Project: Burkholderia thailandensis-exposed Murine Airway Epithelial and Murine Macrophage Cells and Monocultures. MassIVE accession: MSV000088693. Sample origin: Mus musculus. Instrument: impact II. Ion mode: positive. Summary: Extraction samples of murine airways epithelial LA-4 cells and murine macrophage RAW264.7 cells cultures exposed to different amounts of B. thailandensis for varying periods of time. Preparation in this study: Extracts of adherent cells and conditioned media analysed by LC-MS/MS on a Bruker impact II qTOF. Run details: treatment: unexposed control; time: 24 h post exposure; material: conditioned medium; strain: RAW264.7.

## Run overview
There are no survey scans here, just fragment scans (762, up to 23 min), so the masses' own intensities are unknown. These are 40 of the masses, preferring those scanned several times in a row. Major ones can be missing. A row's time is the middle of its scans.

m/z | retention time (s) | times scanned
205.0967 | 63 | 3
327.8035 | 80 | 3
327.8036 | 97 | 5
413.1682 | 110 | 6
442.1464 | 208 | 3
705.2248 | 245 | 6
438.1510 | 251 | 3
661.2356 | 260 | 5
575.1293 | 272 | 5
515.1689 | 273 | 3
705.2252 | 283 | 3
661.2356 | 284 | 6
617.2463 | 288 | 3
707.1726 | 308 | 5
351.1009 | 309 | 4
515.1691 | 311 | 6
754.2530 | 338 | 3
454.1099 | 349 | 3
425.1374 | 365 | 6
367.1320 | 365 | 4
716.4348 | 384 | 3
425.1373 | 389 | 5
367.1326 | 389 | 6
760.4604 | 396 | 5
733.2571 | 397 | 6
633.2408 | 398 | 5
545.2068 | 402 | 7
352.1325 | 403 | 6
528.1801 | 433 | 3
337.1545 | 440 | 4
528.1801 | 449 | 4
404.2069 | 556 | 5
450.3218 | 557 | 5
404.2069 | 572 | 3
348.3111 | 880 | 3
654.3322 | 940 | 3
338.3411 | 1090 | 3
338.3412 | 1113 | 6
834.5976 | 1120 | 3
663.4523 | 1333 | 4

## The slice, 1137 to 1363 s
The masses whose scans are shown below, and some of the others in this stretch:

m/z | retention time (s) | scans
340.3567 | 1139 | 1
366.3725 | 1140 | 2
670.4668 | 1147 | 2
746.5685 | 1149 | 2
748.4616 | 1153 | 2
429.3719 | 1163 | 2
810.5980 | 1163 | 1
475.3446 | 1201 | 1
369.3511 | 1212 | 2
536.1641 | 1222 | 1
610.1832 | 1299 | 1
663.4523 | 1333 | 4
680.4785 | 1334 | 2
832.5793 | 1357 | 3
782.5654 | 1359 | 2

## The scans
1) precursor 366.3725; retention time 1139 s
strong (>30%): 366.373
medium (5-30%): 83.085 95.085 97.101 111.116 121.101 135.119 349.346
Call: Composition C24H48NO+; not identified further.
Peak assignments:
  366.373 C24H48NO+ precursor
  349.346 C24H45O+
  121.101 C9H13+
  111.116 C8H15+
  97.101 C7H13+
  95.085 C7H11+
  83.085 C6H11+

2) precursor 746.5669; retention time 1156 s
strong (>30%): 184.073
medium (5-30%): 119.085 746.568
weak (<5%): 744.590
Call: C41H81NO8P+; most likely C41H80NO8P as [M+H]+. No structure assigned. Likely class: Glycerophospholipids.
Peak assignments:
  746.568 C41H81NO8P+ precursor
  184.073 C5H15NO4P+
  119.085 C9H11+

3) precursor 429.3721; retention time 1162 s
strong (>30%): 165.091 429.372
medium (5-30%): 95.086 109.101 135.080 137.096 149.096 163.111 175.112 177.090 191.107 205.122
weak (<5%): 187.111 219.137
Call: Composition C29H49O2+; not identified further. Likely class: Prenol lipids.
Peak assignments:
  429.372 C29H49O2+ precursor
  219.137 C14H19O2+
  205.122 C13H17O2+
  191.107 C12H15O2+
  187.111 C13H15O+
  177.090 C11H13O2+
  175.112 C12H15O+
  165.091 C10H13O2+
  163.111 C11H15O+
  149.096 C10H13O+
  137.096 C9H13O+
  135.080 C9H11O+
  109.101 C8H13+
  95.086 C7H11+

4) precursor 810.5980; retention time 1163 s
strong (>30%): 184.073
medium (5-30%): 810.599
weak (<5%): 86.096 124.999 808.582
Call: C46H85NO8P+; most likely C46H84NO8P as [M+H]+. No structure assigned. Likely class: Glycerophospholipids.
Peak assignments:
  810.599 C46H85NO8P+ precursor
  184.073 C5H15NO4P+
  86.096 C5H12N+

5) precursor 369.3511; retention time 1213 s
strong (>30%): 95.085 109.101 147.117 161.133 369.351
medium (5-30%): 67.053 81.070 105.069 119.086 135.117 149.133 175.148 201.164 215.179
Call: Composition C27H45+; not identified further. Likely class: Steroids and steroid derivatives.
Peak assignments:
  369.351 C27H45+ precursor
  215.179 C16H23+
  201.164 C15H21+
  175.148 C13H19+
  161.133 C12H17+
  149.133 C11H17+
  147.117 C11H15+
  135.117 C10H15+
  119.086 C9H11+
  109.101 C8H13+
  105.069 C8H9+
  95.085 C7H11+
  81.070 C6H9+
  67.053 C5H7+

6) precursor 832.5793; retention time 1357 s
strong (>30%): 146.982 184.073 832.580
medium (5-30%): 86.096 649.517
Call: C48H83NO8P+; most likely C48H82NO8P as [M+H]+. No structure assigned. This scan alone may not settle the call.
Peak assignments:
  832.580 C48H83NO8P+ precursor
  184.073 C5H15NO4P+
  86.096 C5H12N+

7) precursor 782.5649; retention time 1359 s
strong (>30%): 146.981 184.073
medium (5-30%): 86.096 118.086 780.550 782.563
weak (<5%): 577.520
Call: Composition C42H82NNaO8P+; not identified further. Likely class: Glycerophospholipids.
Peak assignments:
  782.563 C42H82NNaO8P+ precursor
  146.981 C2H5NaO4P+
  118.086 C5H12NO2+
  86.096 C5H12N+

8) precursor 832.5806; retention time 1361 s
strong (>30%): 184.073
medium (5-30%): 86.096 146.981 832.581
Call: C48H83NO8P+; most likely C48H82NO8P as [M+H]+. No structure assigned. Likely class: Glycerophospholipids.
Peak assignments:
  832.581 C48H83NO8P+ precursor
  184.073 C5H15NO4P+
  86.096 C5H12N+

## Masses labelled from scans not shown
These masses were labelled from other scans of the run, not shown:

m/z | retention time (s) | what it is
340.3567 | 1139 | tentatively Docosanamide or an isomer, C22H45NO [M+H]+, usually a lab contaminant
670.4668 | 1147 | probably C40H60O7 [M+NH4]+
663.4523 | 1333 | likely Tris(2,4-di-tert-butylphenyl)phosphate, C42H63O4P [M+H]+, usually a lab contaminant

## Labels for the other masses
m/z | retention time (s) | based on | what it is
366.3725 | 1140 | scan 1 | C24H48NO+
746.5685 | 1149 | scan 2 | probably C41H80NO8P [M+H]+
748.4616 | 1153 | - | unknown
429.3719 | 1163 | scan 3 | C29H49O2+
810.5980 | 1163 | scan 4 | probably C46H84NO8P [M+H]+
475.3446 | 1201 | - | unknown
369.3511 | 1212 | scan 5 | C27H45+
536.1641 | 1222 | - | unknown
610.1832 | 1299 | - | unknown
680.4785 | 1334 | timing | probably [M+NH4]+ of the molecule that gives 663.4523 (likely Tris(2,4-di-tert-butylphenyl)phosphate), usually a lab contaminant
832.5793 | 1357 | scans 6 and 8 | probably C48H82NO8P [M+H]+
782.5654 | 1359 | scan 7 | C42H82NNaO8P+

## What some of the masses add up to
- At 1333 s, 2 masses probably come from one molecule, likely Tris(2,4-di-tert-butylphenyl)phosphate (C42H63O4P), usually a lab contaminant: 663.4523 [M+H]+ and 680.4785 [M+NH4]+.